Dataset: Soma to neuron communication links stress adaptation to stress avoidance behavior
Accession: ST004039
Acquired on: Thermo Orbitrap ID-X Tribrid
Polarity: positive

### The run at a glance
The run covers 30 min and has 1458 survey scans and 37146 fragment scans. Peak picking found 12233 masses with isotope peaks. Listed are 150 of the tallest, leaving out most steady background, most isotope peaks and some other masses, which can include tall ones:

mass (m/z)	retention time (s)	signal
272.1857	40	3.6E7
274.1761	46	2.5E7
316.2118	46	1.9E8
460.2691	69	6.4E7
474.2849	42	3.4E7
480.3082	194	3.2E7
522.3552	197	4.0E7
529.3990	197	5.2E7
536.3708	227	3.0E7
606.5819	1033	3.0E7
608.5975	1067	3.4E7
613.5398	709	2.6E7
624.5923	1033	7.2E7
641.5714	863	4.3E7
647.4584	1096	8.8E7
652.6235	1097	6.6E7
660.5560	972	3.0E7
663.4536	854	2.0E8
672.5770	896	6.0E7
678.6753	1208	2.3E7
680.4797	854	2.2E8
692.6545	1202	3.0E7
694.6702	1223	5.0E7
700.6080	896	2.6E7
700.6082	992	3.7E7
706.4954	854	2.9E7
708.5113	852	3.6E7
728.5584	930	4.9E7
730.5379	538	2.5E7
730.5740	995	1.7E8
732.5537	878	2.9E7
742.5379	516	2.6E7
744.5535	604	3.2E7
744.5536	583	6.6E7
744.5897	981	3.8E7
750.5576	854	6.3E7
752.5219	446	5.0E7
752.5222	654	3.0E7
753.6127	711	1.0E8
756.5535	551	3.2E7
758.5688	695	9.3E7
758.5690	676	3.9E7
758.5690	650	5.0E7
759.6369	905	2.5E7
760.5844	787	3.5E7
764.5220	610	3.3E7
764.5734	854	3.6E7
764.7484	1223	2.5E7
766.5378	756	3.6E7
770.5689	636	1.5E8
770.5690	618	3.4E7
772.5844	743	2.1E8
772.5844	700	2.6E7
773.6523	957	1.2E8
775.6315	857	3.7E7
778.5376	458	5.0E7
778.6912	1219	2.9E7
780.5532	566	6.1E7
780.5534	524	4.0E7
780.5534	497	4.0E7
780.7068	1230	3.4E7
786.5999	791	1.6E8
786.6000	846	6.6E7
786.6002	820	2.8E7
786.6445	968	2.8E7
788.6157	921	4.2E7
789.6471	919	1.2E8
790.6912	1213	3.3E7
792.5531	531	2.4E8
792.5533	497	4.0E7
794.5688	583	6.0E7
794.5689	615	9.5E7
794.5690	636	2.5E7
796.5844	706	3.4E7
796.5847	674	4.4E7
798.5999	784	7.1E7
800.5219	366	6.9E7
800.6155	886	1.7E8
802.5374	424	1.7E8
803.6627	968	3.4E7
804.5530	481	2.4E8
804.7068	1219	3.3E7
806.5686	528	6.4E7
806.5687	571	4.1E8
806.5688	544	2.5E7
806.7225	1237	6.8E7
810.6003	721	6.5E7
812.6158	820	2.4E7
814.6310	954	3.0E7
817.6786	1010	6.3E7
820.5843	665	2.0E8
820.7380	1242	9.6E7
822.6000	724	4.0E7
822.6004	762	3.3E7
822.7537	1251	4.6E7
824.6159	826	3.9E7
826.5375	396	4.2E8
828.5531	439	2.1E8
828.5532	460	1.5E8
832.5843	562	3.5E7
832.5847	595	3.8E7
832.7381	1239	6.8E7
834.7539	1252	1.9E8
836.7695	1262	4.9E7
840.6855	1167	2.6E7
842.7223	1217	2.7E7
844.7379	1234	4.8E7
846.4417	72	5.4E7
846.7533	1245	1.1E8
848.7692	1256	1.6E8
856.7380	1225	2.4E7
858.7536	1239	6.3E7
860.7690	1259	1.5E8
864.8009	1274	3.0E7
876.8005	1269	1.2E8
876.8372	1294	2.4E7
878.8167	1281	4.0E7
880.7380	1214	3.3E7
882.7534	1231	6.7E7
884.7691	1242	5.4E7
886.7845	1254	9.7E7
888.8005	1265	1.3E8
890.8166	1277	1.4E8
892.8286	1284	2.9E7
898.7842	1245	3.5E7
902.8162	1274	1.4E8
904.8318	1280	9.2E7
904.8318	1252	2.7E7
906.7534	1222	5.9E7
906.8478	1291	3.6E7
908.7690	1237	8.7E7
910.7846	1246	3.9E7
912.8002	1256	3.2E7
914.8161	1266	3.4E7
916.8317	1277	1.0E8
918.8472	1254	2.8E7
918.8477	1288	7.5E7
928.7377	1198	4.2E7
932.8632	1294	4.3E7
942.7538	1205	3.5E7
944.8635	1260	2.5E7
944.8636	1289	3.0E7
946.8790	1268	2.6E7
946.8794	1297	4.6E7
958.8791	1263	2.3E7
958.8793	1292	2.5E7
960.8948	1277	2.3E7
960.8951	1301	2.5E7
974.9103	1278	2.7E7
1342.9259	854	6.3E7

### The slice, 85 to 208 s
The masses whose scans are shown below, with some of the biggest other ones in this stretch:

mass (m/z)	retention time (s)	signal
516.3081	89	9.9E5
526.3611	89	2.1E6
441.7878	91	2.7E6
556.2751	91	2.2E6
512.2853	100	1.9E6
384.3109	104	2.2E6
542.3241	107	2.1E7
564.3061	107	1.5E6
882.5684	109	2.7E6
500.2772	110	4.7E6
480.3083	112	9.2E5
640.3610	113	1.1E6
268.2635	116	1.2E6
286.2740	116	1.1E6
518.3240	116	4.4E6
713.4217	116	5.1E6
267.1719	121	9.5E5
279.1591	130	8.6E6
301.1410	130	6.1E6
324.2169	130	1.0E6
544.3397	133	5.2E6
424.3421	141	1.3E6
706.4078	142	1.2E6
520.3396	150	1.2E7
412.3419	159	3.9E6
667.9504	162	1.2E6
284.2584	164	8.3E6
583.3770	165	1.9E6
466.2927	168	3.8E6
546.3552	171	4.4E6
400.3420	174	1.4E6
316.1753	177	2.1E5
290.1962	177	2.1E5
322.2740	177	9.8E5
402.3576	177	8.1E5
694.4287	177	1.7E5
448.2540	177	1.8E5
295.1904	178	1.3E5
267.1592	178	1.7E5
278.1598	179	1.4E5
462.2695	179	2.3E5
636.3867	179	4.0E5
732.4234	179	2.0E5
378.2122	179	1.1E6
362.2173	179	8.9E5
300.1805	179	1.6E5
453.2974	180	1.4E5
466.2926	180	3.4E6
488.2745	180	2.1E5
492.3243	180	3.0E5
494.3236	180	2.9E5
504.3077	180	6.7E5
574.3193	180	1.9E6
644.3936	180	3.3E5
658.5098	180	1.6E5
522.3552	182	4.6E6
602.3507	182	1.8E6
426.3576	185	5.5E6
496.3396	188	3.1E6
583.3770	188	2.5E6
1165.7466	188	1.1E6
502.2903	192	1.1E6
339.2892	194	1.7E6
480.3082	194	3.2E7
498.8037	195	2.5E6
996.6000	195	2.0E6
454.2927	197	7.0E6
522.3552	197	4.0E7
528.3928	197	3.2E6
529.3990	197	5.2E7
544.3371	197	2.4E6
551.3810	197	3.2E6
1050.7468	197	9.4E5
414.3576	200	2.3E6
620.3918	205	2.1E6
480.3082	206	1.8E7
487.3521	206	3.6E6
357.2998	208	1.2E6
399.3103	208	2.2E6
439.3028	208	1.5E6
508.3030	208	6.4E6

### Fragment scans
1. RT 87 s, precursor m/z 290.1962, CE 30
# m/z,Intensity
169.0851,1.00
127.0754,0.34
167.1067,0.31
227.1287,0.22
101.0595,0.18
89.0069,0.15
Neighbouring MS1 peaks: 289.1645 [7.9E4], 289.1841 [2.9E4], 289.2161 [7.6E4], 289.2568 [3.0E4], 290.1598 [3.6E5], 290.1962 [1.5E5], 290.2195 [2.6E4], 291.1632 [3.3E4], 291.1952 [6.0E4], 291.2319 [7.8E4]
Tentative composition C14H28NO5+. This scan alone may not settle the call. Some main peaks are unassigned, so the spectrum may be mixed. The spectrum may be mixed.

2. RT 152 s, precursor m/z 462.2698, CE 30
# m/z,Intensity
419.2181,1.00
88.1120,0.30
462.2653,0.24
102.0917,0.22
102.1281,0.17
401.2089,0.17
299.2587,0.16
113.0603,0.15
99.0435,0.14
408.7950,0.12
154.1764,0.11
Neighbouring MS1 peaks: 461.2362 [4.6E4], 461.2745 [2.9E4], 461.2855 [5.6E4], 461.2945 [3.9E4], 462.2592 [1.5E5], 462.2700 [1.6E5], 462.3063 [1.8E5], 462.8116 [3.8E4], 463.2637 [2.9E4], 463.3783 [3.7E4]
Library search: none. Formula: undetermined. Small ions: 99.0435 C5H7O2+, 88.1120 C5H14N+. The spectrum may be mixed.

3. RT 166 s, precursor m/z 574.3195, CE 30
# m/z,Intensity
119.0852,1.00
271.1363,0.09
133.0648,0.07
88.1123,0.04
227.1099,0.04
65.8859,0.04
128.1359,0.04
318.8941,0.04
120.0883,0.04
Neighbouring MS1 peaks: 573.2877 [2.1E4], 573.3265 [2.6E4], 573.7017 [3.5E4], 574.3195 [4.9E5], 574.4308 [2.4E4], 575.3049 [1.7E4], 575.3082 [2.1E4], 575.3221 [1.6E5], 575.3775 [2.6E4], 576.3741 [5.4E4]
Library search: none. Formula candidates: C32H48NO6S+, score 0.79. Assuming C32H48NO6S+: assigned ions: 271.1363 C14H23O3S+, 133.0648 C9H9O+, 119.0852 C9H11+, 88.1123 C5H14N+.

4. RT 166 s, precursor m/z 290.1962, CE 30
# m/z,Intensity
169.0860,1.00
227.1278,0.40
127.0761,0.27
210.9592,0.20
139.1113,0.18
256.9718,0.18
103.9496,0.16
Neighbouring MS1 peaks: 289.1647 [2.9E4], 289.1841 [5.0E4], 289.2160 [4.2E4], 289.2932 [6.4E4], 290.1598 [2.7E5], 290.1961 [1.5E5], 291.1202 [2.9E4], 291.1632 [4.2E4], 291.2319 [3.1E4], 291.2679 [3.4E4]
Tentative composition C14H28NO5+. This scan alone may not settle the call. Some main peaks are unassigned, so the spectrum may be mixed. The spectrum may be mixed.

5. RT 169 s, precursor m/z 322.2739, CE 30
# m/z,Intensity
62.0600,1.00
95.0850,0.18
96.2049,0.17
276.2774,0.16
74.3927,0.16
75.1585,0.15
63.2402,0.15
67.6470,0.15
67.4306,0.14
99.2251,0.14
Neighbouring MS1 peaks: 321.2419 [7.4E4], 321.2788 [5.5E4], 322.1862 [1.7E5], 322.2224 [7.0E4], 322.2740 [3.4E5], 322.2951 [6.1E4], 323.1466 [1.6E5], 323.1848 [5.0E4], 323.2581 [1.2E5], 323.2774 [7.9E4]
Probably NAE 18:3, C20H35NO2, as [M+H]+. Some main peaks are unassigned, so the spectrum may be mixed.

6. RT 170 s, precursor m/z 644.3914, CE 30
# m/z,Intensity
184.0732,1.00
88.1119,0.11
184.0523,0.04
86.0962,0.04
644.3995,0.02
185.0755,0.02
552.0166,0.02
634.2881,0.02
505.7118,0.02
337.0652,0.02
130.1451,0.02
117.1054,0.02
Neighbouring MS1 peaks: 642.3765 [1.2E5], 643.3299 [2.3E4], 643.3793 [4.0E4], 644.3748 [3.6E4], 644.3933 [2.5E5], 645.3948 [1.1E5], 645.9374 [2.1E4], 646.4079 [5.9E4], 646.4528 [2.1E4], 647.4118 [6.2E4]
Tentative composition C33H59NO9P+. Another ion of the same compound would help confirm this.
Assigned peaks:
88.1119: C5H14N+
184.0732: C5H15NO4P+

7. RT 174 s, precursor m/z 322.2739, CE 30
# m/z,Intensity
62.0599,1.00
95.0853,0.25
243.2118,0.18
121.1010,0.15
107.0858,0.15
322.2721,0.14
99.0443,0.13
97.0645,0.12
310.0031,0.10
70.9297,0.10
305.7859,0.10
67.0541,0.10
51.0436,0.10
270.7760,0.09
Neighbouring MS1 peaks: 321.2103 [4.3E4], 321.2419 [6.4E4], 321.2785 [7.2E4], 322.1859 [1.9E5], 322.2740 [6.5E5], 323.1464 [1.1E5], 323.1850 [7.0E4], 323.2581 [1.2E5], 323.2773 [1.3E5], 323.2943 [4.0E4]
Level 3: NAE 18:3 | C20H35NO2 | [M+H]+.
Assigned peaks:
62.0599: C2H8NO+
67.0541: C5H7+
95.0853: C7H11+
97.0645: C6H9O+
99.0443: C5H7O2+
107.0858: C8H11+
121.1010: C9H13+
322.2721: C20H36NO2+ precursor

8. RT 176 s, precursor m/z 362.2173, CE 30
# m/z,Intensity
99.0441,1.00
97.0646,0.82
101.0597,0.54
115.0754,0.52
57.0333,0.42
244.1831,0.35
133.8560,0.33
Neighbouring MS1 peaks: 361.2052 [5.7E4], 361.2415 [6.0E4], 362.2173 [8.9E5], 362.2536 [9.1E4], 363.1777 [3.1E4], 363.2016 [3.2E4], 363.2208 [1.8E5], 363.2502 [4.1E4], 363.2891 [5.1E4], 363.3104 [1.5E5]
Ion formula C17H32NO7+; adduct and structure open.
Assigned peaks:
57.0333: C3H5O+
97.0646: C6H9O+
99.0441: C5H7O2+
101.0597: C5H9O2+
115.0754: C6H11O2+

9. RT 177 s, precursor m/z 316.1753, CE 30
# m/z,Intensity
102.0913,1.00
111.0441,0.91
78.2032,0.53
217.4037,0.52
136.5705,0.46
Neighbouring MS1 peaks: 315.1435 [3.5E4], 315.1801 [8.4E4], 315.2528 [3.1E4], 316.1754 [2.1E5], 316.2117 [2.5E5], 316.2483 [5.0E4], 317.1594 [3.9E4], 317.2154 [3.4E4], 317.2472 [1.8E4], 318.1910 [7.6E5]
Tentative composition C15H26NO6+. The spectrum may be mixed.
Assigned peaks:
102.0913: C5H12NO+
111.0441: C6H7O2+

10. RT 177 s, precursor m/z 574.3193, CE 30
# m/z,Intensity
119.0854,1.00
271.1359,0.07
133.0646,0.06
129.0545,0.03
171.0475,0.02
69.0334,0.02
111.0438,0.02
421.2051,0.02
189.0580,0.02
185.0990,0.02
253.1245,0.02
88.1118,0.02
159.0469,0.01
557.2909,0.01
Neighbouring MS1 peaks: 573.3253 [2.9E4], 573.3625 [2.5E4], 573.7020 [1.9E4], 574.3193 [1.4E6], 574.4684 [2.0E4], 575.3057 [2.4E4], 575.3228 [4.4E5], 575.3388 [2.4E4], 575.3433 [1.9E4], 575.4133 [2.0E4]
Precursor ion composition C32H48NO6S+; no structure assigned.
Assigned peaks:
119.0854: C9H11+
133.0646: C9H9O+
271.1359: C14H23O3S+

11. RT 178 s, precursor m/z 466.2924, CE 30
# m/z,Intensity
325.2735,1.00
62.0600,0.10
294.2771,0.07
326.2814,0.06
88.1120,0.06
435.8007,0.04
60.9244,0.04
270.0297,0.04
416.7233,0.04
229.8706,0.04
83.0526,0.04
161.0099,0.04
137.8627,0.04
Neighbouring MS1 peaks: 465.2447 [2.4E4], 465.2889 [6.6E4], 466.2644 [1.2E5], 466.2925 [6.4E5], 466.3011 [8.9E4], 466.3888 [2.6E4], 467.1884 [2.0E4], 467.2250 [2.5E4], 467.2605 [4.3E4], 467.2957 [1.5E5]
Fragments are those of a lysophosphatidylethanolamine. Mass fits LPE 17:1, C22H44NO7P, as [M+H]+.
Assigned peaks:
62.0600: C2H8NO+
88.1120: C5H14N+
325.2735: C20H37O3+

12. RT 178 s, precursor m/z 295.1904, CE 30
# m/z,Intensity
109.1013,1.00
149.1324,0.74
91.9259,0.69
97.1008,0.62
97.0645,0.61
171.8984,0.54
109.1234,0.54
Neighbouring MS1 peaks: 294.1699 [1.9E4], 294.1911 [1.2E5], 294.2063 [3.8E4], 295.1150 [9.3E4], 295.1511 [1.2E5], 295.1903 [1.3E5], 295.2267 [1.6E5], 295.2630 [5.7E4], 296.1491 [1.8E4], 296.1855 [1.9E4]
Ion formula C17H27O4+; adduct and structure open. This scan alone may not settle the call. The spectrum may be mixed.
Assigned peaks:
97.0645: C6H9O+
97.1008: C7H13+
109.1013: C8H13+
149.1324: C11H17+

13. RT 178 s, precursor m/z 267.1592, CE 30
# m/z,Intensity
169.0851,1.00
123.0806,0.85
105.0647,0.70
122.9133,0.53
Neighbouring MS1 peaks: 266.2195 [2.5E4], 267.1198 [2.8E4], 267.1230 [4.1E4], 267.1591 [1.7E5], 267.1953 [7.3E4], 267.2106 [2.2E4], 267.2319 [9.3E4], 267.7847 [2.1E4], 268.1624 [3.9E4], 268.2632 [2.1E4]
Ion formula C15H23O4+; adduct and structure open.
Assigned peaks:
123.0806: C8H11O+
169.0851: C9H13O3+ (C6H10O lost)
Candidates for C15H22O4 [M+H]+, with the chance of each:
CCC(C)(C)C(=O)OC1C2CC3CC2C(=O)OC31C (0.18)
CCC(C)(C)C(=O)OC1C2CC3CC(=O)OC1C3C2 (0.04)
none of these (0.78)

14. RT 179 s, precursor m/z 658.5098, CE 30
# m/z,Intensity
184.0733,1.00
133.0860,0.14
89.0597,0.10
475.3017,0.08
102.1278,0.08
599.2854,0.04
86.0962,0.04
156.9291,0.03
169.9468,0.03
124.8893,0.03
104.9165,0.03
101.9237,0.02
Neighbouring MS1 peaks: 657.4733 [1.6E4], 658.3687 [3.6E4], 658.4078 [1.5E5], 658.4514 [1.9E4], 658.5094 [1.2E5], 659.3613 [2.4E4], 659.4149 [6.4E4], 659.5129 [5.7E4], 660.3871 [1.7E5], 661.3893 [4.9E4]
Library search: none. Formula: undetermined. Small ions: 133.0860 C6H13O3+, 102.1278 C6H16N+, 89.0597 C4H9O2+. The spectrum may be mixed.

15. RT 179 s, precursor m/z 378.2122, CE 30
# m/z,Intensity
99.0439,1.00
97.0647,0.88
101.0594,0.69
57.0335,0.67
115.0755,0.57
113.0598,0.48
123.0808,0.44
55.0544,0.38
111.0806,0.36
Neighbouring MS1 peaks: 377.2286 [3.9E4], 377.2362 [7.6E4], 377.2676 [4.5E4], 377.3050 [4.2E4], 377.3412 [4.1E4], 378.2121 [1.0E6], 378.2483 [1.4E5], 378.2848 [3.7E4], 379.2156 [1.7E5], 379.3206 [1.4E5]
C17H32NO8+; most likely C17H28O8 as [M+NH4]+. No structure assigned.
Assigned peaks:
55.0544: C4H7+
57.0335: C3H5O+
97.0647: C6H9O+
99.0439: C5H7O2+
101.0594: C5H9O2+
111.0806: C7H11O+
113.0598: C6H9O2+
115.0755: C6H11O2+
123.0808: C8H11O+
Candidates for C17H28O8 [M+NH4]+, with the chance of each:
C(OCC(COCC1CO1)(COCC1CO1)COCC1CO1)C1CO1 (0.30)
CCC(=O)OCC(COC(=O)CC)(COC(=O)CC)COC(=O)CC (0.05)
none of these (0.65)

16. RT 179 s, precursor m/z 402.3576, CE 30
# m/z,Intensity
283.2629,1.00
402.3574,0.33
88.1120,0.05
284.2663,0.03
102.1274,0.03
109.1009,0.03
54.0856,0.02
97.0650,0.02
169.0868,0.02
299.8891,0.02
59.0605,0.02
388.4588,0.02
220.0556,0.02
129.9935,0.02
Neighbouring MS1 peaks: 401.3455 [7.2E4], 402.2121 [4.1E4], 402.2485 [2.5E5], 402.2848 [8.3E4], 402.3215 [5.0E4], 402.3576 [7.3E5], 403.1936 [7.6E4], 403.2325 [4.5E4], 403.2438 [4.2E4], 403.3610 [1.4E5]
[M]+ of C23H48NO4; a weak lead is 2-hexadecanoyloxyethyl-bis(2-hydroxyethyl)-methylazanium, CCCCCCCCCCCCCCCC(=O)OCC[N+](C)(CCO)CCO or something close to it.
Assigned peaks:
88.1120: C5H14N+
283.2629: C18H35O2+
402.3574: C23H48NO4+ precursor

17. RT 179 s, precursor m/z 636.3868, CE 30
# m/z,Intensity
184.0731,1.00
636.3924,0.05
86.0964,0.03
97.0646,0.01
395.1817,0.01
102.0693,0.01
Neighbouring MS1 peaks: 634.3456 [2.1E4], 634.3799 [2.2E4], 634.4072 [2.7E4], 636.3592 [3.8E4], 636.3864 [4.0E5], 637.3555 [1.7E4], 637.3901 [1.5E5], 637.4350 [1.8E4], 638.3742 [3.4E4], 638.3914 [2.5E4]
Tentative composition C31H59NO10P+.
Assigned peaks:
184.0731: C5H15NO4P+
636.3924: C31H59NO10P+ precursor

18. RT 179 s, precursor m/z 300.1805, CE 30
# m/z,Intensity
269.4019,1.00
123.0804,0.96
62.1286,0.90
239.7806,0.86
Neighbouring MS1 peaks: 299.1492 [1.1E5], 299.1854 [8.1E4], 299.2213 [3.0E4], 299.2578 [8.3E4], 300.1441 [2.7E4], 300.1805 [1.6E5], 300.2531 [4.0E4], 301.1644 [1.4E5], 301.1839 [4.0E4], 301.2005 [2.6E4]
Ion formula C15H26NO5+; adduct and structure open. Another ion of the same compound would help confirm this. Some main peaks are unassigned, so the spectrum may be mixed.

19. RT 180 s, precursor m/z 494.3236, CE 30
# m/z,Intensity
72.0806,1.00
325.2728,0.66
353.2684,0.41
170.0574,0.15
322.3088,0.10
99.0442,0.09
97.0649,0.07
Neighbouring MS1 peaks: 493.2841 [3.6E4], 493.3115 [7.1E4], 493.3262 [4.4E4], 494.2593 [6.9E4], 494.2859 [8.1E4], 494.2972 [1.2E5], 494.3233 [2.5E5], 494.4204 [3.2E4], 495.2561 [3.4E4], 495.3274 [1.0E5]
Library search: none. Formula candidates: C24H49NO7P+, score 0.85. If right, neutral C24H48NO7P, [M+H]+. Assuming C24H49NO7P+: fragment formulas: 353.2684 C21H37O4+, 325.2728 C20H37O3+, 322.3088 C21H40NO+, 170.0574 C4H13NO4P+, 99.0442 C5H7O2+, 97.0649 C6H9O+, 72.0806 C4H10N+. The spectrum may be mixed.

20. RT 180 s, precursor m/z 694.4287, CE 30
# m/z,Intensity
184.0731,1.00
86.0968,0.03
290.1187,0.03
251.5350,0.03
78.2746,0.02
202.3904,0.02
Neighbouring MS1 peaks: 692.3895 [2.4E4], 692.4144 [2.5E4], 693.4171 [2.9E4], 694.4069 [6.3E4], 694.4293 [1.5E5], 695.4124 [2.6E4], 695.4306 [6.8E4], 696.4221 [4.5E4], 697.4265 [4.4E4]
Tentative composition C34H65NO11P+. Another ion of the same compound would help confirm this.
Assigned peaks:
184.0731: C5H15NO4P+

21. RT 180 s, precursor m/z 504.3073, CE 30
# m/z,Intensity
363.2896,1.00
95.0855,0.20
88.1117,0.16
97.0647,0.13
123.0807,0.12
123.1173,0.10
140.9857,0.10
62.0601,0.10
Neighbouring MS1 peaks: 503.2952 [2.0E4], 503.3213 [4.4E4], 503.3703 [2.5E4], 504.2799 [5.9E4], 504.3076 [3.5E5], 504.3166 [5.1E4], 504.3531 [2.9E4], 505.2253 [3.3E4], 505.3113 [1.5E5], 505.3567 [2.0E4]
Lipid: LPE 20:3 (C25H46NO7P, [M+H]+).
Assigned peaks:
62.0601: C2H8NO+
88.1117: C5H14N+
95.0855: C7H11+
97.0647: C6H9O+
123.0807: C8H11O+
123.1173: C9H15+
363.2896: C23H39O3+

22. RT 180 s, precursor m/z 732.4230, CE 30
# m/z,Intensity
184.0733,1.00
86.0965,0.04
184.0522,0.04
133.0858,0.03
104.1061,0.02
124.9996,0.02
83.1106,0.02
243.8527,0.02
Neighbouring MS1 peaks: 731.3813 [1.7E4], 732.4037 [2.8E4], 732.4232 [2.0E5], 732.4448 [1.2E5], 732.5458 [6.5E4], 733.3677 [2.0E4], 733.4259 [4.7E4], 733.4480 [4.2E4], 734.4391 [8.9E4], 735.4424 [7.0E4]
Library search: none. Formula candidates: C40H63NO9P+, score 0.48. The spectrum may be mixed.

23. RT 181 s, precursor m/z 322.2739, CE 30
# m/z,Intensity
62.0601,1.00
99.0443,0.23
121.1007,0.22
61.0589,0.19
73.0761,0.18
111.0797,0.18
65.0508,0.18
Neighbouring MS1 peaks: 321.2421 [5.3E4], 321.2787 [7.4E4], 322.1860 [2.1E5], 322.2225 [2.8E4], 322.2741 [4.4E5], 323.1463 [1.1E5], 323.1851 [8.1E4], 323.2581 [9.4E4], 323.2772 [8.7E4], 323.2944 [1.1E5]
Lipid: NAE 18:3 (C20H35NO2, [M+H]+). Double-bond position and branching are not determined.
Assigned peaks:
62.0601: C2H8NO+
99.0443: C5H7O2+
111.0797: C7H11O+
121.1007: C9H13+

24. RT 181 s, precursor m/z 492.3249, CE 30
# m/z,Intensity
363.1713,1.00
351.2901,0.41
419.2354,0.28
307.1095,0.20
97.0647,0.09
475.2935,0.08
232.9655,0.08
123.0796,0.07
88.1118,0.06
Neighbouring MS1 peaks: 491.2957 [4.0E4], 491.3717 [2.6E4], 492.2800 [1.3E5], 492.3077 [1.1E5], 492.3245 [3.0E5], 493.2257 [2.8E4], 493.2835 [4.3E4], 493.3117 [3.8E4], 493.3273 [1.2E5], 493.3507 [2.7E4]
Tentative composition C28H47NO4P+. Another ion of the same compound would help confirm this.
Assigned peaks:
97.0647: C6H9O+
123.0796: C8H11O+
307.1095: C16H20O4P+
363.1713: C20H28O4P+

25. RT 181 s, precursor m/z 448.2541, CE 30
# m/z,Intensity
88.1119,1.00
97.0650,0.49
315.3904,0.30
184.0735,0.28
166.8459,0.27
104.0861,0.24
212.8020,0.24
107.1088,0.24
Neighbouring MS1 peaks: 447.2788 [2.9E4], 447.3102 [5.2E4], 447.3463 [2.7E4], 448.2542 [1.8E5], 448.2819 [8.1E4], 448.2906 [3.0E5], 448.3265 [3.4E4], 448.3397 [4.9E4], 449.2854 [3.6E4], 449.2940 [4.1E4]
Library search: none. Formula: undetermined. Small ions: 97.0650 C6H9O+, 88.1119 C5H14N+. The spectrum may be mixed.

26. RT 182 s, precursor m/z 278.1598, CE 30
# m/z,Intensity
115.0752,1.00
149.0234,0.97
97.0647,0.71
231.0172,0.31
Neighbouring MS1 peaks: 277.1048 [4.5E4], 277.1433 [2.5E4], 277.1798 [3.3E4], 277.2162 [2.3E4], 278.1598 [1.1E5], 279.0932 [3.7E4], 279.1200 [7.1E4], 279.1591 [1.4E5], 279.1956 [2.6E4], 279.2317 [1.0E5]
Tentative composition C12H24NO6+. This spectrum alone may not be enough to confirm it.
Assigned peaks:
97.0647: C6H9O+
115.0752: C6H11O2+
149.0234: C8H5O3+

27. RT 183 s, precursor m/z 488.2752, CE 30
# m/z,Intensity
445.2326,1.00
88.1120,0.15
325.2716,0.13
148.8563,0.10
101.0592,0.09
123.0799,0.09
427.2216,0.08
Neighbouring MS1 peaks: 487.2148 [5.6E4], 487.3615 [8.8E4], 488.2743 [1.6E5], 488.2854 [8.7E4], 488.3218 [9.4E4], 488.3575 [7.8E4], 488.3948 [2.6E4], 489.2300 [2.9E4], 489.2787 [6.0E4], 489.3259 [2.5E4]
Appears at about the same time as scan 11, and together they fit one molecule, C22H44NO7P, as [M+H]+ there and [M+Na]+ here. So this ion is probably C22H44NNaO7P+.
Assigned peaks:
88.1120: C5H14N+
101.0592: C5H9O2+
123.0799: C8H11O+
325.2716: C18H38NaO3+
427.2216: C20H37NaO6P+ (C2H7NO lost)
445.2326: C20H39NaO7P+ (C2H5N lost)

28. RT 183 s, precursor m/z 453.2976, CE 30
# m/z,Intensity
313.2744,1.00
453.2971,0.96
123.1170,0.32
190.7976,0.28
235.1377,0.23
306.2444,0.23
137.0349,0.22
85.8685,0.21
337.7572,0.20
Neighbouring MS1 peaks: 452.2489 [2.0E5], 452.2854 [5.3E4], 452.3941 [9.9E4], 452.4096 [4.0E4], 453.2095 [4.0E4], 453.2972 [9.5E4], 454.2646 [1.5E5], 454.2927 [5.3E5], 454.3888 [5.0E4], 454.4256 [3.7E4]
Tentative composition C22H46O7P+. The spectrum may be mixed.

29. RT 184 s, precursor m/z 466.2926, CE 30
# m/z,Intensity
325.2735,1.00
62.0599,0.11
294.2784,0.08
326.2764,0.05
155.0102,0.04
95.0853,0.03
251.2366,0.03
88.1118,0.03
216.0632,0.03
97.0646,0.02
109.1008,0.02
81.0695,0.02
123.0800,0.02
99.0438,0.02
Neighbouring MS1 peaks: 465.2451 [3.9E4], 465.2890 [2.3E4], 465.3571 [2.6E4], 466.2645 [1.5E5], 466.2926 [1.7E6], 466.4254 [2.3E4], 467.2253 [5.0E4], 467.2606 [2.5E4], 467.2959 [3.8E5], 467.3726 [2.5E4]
Level 3: LPE 17:1 | C22H44NO7P | [M+H]+. The chain is known only by its carbons and double bonds.
Assigned peaks:
62.0599: C2H8NO+
155.0102: C3H8O5P+
294.2784: C19H36NO+
325.2735: C20H37O3+

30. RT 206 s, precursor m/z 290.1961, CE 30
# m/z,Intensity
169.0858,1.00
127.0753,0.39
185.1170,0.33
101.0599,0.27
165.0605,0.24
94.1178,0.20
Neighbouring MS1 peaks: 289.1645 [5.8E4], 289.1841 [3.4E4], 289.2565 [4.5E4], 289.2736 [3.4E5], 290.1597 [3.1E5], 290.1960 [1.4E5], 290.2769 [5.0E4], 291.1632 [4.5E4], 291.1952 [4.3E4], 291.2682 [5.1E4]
C14H28NO5+; most likely C14H24O5 as [M+NH4]+. No structure assigned. Some main peaks are unassigned, so the spectrum may be mixed. The spectrum may be mixed.

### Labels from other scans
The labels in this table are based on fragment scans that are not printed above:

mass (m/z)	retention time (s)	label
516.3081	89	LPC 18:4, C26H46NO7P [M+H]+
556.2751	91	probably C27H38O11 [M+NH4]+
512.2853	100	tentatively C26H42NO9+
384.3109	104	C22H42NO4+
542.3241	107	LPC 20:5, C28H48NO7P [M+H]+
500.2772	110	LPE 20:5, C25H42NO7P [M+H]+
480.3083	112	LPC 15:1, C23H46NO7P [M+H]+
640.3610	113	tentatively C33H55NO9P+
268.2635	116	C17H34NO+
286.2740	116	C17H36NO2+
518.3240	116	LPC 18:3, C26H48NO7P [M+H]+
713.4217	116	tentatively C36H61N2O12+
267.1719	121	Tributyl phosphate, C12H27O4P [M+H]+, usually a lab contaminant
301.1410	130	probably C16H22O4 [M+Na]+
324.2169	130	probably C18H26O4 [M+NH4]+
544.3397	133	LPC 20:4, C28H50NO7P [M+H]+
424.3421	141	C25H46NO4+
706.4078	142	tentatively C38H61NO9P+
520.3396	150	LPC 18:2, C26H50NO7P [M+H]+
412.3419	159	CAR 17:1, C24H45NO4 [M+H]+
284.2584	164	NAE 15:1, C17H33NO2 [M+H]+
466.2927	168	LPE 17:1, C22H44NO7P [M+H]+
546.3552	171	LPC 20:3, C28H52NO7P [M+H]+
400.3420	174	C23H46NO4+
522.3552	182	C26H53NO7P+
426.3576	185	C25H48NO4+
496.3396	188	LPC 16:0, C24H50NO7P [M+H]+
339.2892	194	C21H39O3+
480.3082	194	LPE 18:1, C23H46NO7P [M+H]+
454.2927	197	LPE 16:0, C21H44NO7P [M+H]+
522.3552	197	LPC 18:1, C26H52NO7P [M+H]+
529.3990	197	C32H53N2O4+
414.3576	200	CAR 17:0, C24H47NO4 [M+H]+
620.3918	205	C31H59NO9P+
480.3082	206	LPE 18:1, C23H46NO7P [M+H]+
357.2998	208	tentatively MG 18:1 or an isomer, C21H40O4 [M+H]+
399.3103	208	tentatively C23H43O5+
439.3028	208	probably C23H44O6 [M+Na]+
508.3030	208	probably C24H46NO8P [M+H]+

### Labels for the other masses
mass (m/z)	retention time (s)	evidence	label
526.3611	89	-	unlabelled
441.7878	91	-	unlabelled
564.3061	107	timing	probably [M+Na]+ of the molecule that gives 542.3241 (LPC 20:5)
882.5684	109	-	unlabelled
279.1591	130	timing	probably [M+H]+ of the molecule that gives 301.1410 (C16H22O4)
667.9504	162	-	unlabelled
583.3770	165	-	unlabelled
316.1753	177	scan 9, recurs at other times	tentatively C15H26NO6+ (the spectrum may be mixed) (perhaps background, or a peak's tail)
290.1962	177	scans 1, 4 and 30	probably C14H24O5 [M+NH4]+ (the spectrum may be mixed)
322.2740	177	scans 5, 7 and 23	likely NAE 18:3, C20H35NO2 [M+H]+ (the spectrum may be mixed)
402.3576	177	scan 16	tentatively 2-hexadecanoyloxyethyl-bis(2-hydroxyethyl)-methylazanium or an isomer, C23H48NO4 [M]+, usually a lab contaminant
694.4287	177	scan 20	tentatively C34H65NO11P+
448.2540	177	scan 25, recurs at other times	unlabelled (perhaps background, or a peak's tail)
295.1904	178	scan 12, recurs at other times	probably C17H27O4+ (the spectrum may be mixed) (perhaps background, or a peak's tail)
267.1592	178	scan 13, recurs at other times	C15H23O4+ (perhaps background, or a peak's tail)
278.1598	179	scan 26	tentatively C12H24NO6+
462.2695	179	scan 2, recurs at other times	unlabelled (perhaps background, or a peak's tail)
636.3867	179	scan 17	tentatively C31H59NO10P+
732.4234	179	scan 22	unlabelled
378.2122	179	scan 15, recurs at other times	probably C17H28O8 [M+NH4]+ (perhaps background, or a peak's tail)
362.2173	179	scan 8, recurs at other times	C17H32NO7+ (perhaps background, or a peak's tail)
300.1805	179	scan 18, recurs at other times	probably C15H26NO5+ (the spectrum may be mixed) (perhaps background, or a peak's tail)
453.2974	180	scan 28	tentatively C22H46O7P+ (the spectrum may be mixed)
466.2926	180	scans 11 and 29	LPE 17:1, C22H44NO7P [M+H]+
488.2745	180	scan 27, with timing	probably [M+Na]+ of the molecule that gives 466.2926 (LPE 17:1)
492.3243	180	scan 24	tentatively C28H47NO4P+
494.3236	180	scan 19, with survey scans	probably an isotope peak of 492.3243
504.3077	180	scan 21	LPE 20:3, C25H46NO7P [M+H]+
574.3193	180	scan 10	C32H48NO6S+
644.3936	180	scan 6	tentatively C33H59NO9P+
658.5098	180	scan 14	unlabelled
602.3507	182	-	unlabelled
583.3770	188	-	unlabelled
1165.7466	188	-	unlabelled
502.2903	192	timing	probably [M+Na]+ of the molecule that gives 480.3082 (LPE 18:1)
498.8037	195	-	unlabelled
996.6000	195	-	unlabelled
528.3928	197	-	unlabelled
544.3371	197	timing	probably [M+Na]+ of the molecule that gives 522.3552 (LPC 18:1)
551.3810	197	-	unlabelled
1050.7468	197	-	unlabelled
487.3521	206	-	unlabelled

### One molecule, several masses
- At 107 s, 2 masses probably come from one molecule, LPC 20:5 (C28H48NO7P): 542.3241 [M+H]+ and 564.3061 [M+Na]+.
- At 130 s, 2 masses probably come from one molecule, C16H22O4: 301.1410 [M+Na]+ and 279.1591 [M+H]+.
- At 180 s, 2 masses probably come from one molecule, LPE 17:1 (C22H44NO7P): 466.2926 [M+H]+ and 488.2745 [M+Na]+.
- At 194 s, 2 masses probably come from one molecule, LPE 18:1 (C23H46NO7P): 480.3082 [M+H]+ and 502.2903 [M+Na]+.
- At 197 s, 2 masses probably come from one molecule, LPC 18:1 (C26H52NO7P): 522.3552 [M+H]+ and 544.3371 [M+Na]+.